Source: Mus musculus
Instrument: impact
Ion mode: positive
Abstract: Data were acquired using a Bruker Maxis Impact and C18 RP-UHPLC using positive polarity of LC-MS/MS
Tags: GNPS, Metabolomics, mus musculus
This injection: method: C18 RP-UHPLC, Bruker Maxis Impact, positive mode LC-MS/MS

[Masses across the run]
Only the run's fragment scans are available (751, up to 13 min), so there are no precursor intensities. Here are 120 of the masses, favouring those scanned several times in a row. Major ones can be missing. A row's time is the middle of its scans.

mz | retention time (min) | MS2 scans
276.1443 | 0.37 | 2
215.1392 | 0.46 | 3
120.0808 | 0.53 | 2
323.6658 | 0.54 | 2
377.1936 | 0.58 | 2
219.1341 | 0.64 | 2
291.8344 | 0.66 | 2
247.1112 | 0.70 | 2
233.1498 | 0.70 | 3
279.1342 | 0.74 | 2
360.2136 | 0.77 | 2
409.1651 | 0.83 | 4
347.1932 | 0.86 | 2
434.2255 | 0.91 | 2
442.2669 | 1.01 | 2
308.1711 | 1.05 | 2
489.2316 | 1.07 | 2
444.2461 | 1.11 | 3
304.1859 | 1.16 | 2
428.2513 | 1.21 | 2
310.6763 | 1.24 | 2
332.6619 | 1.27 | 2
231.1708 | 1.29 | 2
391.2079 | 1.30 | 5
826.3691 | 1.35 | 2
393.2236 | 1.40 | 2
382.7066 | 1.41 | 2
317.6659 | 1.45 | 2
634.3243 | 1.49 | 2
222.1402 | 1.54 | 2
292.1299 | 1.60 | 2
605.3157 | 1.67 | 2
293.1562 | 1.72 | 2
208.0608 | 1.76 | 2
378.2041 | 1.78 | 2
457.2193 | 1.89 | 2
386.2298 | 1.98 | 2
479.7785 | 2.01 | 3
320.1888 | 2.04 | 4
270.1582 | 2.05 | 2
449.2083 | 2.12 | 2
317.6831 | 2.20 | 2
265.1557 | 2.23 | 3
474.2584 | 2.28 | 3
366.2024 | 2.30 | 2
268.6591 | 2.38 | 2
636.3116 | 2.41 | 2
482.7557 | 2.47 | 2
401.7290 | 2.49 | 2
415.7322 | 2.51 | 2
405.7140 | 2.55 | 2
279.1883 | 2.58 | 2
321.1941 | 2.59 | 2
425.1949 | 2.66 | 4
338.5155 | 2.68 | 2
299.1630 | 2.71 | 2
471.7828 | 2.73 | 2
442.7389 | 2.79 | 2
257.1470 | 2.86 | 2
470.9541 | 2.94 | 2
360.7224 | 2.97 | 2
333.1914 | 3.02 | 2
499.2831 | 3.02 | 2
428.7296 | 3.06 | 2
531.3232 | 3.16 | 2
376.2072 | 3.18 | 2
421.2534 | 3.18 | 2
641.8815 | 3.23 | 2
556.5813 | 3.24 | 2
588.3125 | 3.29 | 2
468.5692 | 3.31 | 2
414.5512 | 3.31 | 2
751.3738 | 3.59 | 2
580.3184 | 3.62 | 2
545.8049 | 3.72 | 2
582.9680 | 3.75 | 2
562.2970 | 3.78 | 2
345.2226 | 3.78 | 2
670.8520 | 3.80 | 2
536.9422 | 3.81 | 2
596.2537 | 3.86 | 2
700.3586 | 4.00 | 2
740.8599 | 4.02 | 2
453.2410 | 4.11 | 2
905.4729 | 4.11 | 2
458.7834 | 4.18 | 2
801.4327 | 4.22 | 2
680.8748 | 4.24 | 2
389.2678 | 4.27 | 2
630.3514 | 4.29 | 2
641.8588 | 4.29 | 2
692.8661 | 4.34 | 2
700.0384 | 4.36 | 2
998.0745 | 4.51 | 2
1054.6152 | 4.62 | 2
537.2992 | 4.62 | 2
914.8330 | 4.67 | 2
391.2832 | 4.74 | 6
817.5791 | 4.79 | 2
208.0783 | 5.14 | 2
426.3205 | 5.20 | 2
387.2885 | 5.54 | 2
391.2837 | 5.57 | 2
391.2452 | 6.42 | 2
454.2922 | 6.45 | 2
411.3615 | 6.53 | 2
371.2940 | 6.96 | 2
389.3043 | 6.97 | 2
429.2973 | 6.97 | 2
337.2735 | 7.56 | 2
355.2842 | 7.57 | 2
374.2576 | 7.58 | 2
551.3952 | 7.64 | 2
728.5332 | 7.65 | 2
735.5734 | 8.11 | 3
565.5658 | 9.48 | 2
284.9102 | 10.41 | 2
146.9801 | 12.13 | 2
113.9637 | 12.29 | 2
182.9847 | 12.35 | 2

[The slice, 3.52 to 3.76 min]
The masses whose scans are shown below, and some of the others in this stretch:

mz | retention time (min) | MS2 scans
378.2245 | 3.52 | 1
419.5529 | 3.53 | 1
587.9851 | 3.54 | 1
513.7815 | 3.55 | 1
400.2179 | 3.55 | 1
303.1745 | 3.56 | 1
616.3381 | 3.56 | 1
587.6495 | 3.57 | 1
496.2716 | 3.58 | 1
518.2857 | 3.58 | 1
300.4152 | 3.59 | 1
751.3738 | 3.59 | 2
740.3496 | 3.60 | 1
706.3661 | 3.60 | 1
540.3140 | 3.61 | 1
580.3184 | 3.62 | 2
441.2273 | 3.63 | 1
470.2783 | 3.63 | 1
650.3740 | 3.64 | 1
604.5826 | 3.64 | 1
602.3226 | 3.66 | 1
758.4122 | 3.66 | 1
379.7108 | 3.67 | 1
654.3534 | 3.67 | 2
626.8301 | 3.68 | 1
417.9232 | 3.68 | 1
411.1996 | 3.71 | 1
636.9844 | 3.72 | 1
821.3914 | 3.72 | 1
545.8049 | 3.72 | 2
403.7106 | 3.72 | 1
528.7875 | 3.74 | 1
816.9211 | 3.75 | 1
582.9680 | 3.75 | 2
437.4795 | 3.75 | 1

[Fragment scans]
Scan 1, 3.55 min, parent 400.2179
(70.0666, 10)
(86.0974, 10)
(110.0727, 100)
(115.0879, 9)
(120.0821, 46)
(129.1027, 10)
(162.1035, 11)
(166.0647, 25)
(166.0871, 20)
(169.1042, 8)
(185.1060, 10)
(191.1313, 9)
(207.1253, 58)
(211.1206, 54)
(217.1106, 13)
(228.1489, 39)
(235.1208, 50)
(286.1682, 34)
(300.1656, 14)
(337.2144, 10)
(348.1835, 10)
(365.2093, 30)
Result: Ion formula probably C20H31N3NaO4+. Another ion of the same compound would help confirm this.
Peaks:
  m/z 337.2144 C18H29N2O4+ (C2H2NNa lost)
  m/z 300.1656 C15H23N3NaO2+
  m/z 235.1208 C14H16N2Na+
  m/z 228.1489 C14H18N3+
  m/z 211.1206 C12H16N2Na+
  m/z 166.0871 C9H12NO2+
  m/z 166.0647 C12H8N+
  m/z 86.0974 C5H12N+

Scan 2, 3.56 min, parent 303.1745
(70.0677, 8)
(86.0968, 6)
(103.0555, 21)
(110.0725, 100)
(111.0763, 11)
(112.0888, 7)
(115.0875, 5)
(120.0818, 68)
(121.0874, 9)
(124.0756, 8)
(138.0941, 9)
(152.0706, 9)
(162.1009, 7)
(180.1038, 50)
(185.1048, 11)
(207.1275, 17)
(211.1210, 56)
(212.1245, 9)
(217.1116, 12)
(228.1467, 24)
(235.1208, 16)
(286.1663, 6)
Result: Small ions: 115.0875 C5H11N2O+, 86.0968 C5H12N+.

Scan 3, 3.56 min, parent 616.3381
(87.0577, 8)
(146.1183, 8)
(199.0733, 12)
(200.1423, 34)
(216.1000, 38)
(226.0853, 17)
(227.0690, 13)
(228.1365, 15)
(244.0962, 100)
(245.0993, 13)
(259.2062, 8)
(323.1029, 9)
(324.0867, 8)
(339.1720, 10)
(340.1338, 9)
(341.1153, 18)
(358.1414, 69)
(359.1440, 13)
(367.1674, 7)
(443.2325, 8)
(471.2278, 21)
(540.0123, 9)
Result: Small ions: 146.1183 C7H16NO2+. Formula candidates: C36H46N3O6+, score 0.18.

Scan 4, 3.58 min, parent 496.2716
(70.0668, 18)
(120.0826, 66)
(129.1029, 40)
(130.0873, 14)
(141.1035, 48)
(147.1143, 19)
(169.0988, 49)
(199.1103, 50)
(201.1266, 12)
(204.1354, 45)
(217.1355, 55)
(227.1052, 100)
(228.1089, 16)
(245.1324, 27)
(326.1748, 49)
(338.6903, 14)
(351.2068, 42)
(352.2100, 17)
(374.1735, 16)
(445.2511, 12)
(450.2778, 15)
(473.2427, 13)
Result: [M+H-H2O]+ of C26H43NO7S; a weak lead is CC(CCC(=O)NCCS(=O)(=O)O)C1CCC2C3C(O)CC4CC(O)CCC4(C)C3CC(=O)C12C or something close to it. This scan alone may not settle the call.
Peaks:
  m/z 245.1324 C19H17+
  m/z 227.1052 C15H15O2+
  m/z 201.1266 C14H17O+
  m/z 199.1103 C14H15O+
  m/z 130.0873 C6H12NO2+

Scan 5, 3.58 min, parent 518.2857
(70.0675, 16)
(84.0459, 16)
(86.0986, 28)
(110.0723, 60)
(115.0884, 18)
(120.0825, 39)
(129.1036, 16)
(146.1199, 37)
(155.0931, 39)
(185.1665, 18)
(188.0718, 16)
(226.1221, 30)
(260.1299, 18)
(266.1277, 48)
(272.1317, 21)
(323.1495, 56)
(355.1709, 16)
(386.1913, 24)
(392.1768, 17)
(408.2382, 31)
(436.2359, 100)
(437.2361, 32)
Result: No confident match or formula.

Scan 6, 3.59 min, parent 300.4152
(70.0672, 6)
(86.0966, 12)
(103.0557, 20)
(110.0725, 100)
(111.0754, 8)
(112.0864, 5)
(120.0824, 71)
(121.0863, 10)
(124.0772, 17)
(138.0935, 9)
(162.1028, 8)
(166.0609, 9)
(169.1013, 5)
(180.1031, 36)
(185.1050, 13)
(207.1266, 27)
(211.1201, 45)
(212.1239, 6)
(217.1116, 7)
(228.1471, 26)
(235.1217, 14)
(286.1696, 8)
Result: Small ions: 86.0966 C5H12N+.

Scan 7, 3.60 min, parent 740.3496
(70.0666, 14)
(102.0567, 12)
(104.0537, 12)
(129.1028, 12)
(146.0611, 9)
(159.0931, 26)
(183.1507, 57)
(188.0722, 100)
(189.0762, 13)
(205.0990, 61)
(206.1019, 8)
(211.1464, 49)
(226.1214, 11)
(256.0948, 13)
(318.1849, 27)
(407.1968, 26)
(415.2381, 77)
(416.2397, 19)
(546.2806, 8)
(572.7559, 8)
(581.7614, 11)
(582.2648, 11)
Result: Unassigned.

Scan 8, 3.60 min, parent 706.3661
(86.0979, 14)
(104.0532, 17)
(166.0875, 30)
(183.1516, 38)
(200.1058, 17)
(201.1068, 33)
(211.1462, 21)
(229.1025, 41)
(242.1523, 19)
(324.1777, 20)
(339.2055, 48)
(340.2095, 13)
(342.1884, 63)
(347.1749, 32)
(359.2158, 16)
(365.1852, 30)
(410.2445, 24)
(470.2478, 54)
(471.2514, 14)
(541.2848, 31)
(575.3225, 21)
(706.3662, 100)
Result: Unknown.

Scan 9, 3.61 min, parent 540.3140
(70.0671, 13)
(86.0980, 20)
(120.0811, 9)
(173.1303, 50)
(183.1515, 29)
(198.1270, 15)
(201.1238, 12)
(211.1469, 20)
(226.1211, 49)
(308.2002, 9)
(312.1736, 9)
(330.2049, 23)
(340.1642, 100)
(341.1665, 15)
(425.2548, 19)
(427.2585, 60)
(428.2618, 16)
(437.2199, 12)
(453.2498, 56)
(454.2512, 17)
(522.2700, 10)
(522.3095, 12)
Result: No confident match or formula.

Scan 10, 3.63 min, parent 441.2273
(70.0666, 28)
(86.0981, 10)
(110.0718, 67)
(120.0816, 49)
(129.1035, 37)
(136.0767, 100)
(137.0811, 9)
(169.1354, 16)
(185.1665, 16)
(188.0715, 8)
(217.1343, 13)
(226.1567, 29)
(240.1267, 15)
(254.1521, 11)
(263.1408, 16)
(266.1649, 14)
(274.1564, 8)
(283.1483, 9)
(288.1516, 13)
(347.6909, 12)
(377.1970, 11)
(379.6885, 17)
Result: Small ions: 136.0767 C8H10NO+.

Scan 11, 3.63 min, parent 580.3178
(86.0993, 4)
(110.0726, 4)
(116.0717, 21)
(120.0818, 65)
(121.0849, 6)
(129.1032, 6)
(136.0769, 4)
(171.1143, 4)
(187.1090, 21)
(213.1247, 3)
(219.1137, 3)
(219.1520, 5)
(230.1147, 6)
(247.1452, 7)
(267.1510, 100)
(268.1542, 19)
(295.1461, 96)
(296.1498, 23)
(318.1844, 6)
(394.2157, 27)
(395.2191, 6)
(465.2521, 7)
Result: The ion is C31H42N5O6+. Class: Polypeptides.
Peaks:
  m/z 394.2157 C28H28NO+
  m/z 318.1844 C22H24NO+
  m/z 295.1461 C23H19+
  m/z 247.1452 C14H19N2O2+
  m/z 187.1090 C8H15N2O3+
  m/z 116.0717 C5H10NO2+

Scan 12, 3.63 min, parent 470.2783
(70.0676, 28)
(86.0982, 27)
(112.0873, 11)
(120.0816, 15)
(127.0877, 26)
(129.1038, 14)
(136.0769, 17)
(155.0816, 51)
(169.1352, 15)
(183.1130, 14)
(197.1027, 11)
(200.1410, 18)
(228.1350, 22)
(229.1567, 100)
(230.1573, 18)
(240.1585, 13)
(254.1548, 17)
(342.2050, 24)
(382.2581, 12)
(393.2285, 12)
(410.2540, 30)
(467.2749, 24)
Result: Small ions: 127.0877 C6H11N2O+.

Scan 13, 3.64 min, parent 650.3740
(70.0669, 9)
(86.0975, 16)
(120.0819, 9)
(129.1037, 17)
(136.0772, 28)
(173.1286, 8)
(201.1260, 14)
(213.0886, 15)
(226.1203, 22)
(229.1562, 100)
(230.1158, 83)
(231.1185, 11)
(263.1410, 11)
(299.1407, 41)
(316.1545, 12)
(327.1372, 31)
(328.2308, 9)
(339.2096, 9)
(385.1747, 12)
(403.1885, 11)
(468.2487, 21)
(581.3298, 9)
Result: Small ions: 86.0975 C5H12N+.

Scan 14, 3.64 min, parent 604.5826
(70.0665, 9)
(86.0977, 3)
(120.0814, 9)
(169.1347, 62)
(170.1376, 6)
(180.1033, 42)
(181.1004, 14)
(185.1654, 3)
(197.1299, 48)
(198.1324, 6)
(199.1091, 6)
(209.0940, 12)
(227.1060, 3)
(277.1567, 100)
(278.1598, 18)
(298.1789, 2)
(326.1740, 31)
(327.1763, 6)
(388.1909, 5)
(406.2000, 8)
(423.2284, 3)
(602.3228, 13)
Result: Small ions: 169.1347 C9H17N2O+.

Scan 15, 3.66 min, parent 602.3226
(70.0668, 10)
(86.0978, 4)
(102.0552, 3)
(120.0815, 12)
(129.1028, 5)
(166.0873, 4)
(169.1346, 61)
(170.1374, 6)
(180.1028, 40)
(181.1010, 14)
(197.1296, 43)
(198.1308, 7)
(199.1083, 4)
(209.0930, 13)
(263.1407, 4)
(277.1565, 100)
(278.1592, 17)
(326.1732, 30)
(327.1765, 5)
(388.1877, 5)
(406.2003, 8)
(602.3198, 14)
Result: Ion formula probably C30H44N5O8+. This scan alone may not settle the call.
Peaks:
  m/z 602.3198 C30H44N5O8+ (precursor)
  m/z 406.2003 C25H28NO4+
  m/z 388.1877 C20H26N3O5+
  m/z 209.0930 C10H13N2O3+
  m/z 199.1083 C9H15N2O3+
  m/z 197.1296 C10H17N2O2+
  m/z 181.1010 C14H13+
  m/z 180.1028 C10H14NO2+
  m/z 169.1346 C9H17N2O+
Structure candidates for C30H43N5O8 [M+H]+, most likely first:
  COC(=O)C(Cc1ccccc1)NC(=O)C1CCCN1C(=O)C(CCC(=O)O)NC(=O)C(NC(=O)C1CCCN1)C(C)C (in silico), p=0.14
  other, p=0.86

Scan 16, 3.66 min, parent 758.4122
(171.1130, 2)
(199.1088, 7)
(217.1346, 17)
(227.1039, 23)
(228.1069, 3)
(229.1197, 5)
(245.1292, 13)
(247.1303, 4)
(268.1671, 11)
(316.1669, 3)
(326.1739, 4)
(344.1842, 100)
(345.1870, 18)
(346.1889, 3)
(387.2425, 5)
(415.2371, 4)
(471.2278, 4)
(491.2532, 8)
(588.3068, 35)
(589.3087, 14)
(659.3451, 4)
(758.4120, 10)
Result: Likely formula C37H55N7O10 ([M+H]+, ion C37H56N7O10+). Class: Carboxylic acids and derivatives.
Peaks:
  m/z 758.4120 C37H56N7O10+ (precursor)
  m/z 588.3068 C34H42N3O6+
  m/z 245.1292 C14H17N2O2+
  m/z 217.1346 C13H17N2O+
  m/z 199.1088 C9H15N2O3+
Structure candidates for C37H55N7O10 [M+H]+, most likely first:
  CC(NC(=O)C(N)C(C)C)C(=O)N1CCCC1C(=O)NC(Cc1ccccc1)C(=O)N1CCCC1C(=O)NC(CCC(=O)O)C(=O)NC(C(=O)O)C(C)C (in silico), p=0.22
  other, p=0.78

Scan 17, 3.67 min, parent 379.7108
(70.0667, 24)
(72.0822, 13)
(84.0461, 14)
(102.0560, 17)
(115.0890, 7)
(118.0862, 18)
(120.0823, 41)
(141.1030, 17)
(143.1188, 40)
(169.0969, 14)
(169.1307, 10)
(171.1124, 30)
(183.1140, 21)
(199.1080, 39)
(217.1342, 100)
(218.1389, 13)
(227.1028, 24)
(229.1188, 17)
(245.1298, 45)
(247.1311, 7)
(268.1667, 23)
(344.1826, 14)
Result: Small ions: 143.1188 C7H15N2O+, 141.1030 C7H13N2O+, 118.0862 C5H12NO2+, 102.0560 C4H8NO2+.

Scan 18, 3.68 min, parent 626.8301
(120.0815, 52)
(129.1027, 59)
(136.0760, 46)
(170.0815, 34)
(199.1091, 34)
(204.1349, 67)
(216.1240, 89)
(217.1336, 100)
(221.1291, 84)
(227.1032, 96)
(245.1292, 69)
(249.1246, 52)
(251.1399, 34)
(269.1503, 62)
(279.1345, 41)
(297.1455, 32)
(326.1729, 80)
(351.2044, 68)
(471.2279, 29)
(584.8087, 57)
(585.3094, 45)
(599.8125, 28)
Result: Not annotated.

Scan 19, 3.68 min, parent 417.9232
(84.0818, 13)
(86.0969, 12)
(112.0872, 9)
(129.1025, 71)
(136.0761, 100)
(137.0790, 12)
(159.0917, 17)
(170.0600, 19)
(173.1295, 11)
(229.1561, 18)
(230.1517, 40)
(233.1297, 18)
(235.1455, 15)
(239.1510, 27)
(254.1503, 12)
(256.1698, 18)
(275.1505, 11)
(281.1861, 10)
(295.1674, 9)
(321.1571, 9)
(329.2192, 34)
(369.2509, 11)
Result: Small ions: 86.0969 C5H12N+, 84.0818 C5H10N+.

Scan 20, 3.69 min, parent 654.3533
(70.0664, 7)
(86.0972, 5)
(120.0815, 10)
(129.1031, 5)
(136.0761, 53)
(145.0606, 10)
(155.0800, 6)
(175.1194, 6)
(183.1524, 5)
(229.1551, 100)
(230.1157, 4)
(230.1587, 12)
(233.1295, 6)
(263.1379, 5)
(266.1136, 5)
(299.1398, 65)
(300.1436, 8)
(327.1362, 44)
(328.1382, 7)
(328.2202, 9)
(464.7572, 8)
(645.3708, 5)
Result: Likely formula C34H47N5O8 ([M+H]+, ion C34H48N5O8+). This scan alone may not settle the call.
Peaks:
  m/z 327.1362 C23H19O2+
  m/z 299.1398 C17H19N2O3+
  m/z 266.1136 C12H16N3O4+
  m/z 263.1379 C14H19N2O3+
  m/z 233.1295 C13H17N2O2+
  m/z 229.1551 C11H21N2O3+
  m/z 175.1194 C6H15N4O2+
  m/z 145.0606 C5H9N2O3+
  m/z 136.0761 C8H10NO+
  m/z 86.0972 C5H12N+
Structure candidates for C34H47N5O8 [M+H]+, most likely first:
  CC(C)CC(NC(=O)C1CCCN1C(=O)C(NC(=O)C(Cc1ccc(O)cc1)NC(=O)C(N)Cc1ccc(O)cc1)C(C)C)C(=O)O, p=0.15
  other, p=0.85

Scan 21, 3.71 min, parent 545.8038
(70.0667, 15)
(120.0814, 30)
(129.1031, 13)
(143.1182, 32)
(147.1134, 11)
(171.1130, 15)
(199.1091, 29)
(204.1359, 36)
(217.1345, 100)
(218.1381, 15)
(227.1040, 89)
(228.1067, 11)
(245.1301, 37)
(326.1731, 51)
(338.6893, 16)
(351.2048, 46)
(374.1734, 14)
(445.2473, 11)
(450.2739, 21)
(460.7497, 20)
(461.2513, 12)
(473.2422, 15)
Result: No confident match or formula.

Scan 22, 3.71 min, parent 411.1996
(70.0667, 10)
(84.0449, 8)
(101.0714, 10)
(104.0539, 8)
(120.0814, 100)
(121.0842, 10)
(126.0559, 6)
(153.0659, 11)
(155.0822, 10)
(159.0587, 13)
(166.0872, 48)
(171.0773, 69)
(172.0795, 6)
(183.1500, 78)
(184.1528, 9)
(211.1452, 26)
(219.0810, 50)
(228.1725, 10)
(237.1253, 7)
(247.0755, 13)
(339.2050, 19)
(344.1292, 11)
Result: Small ions: 126.0559 C6H8NO2+, 101.0714 C4H9N2O+, 84.0449 C4H6NO+.

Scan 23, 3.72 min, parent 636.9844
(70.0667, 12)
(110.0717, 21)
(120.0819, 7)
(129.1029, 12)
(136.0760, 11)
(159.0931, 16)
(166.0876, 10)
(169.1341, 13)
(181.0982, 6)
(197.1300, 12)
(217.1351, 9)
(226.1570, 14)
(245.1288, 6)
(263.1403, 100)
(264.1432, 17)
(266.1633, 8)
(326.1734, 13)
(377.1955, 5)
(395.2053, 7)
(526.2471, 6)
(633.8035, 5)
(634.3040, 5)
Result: Small ions: 169.1341 C9H17N2O+.

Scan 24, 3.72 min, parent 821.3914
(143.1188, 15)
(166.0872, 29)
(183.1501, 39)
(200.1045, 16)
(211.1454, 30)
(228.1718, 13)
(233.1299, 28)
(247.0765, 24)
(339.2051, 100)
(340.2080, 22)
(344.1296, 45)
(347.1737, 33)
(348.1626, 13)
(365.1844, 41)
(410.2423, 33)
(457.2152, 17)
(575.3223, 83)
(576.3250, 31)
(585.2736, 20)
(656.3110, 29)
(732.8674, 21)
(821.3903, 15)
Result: Likely formula C37H56N8O11S ([M+H]+, ion C37H57N8O11S+). Class: Carboxylic acids and derivatives.
Peaks:
  m/z 821.3903 C37H57N8O11S+ (precursor)
  m/z 183.1501 C10H19N2O+
  m/z 143.1188 C7H15N2O+
Structure candidates for C37H56N8O11S [M+H]+, most likely first:
  CCC(C)C(NC(=O)C1CCCN1C(=O)C(CCSC)NC(=O)C(N)CC(=O)O)C(=O)NC(CCC(N)=O)C(=O)NC(C)C(=O)NC(Cc1ccccc1)C(=O)O, p=0.21
  CCC(C)C(NC(=O)C1CCCN1C(=O)C(CC(=O)O)NC(=O)C(N)CCSC)C(=O)NC(CCC(N)=O)C(=O)NC(C)C(=O)NC(Cc1ccccc1)C(=O)O (in silico), p=0.07
  other, p=0.72

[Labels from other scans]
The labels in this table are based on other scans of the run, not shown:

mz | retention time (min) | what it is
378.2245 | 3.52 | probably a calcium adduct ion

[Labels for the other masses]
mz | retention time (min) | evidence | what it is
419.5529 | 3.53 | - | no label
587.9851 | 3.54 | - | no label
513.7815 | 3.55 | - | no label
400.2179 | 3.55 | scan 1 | tentatively C20H31N3NaO4+
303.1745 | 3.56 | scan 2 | no label
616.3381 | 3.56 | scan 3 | no label
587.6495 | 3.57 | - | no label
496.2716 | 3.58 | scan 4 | tentatively CC(CCC(=O)NCCS(=O)(=O)O)C1CCC2C3C(O)CC4CC(O)CCC4(C)C3CC(=O)C12C or an isomer, C26H43NO7S [M+H-H2O]+
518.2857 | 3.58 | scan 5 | no label
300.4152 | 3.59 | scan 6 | no label
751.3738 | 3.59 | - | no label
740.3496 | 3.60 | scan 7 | no label
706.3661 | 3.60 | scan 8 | no label
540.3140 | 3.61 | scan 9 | no label
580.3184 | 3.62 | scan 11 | C31H42N5O6+
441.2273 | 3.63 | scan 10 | no label
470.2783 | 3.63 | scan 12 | no label
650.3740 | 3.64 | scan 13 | no label
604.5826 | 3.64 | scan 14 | no label
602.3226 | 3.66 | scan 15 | tentatively C30H44N5O8+
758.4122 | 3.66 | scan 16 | probably C37H55N7O10 [M+H]+
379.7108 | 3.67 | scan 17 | no label
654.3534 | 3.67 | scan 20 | probably C34H47N5O8 [M+H]+
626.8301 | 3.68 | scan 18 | no label
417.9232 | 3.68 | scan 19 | no label
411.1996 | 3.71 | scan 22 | no label
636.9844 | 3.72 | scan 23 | no label
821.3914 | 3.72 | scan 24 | probably C37H56N8O11S [M+H]+
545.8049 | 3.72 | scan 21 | no label
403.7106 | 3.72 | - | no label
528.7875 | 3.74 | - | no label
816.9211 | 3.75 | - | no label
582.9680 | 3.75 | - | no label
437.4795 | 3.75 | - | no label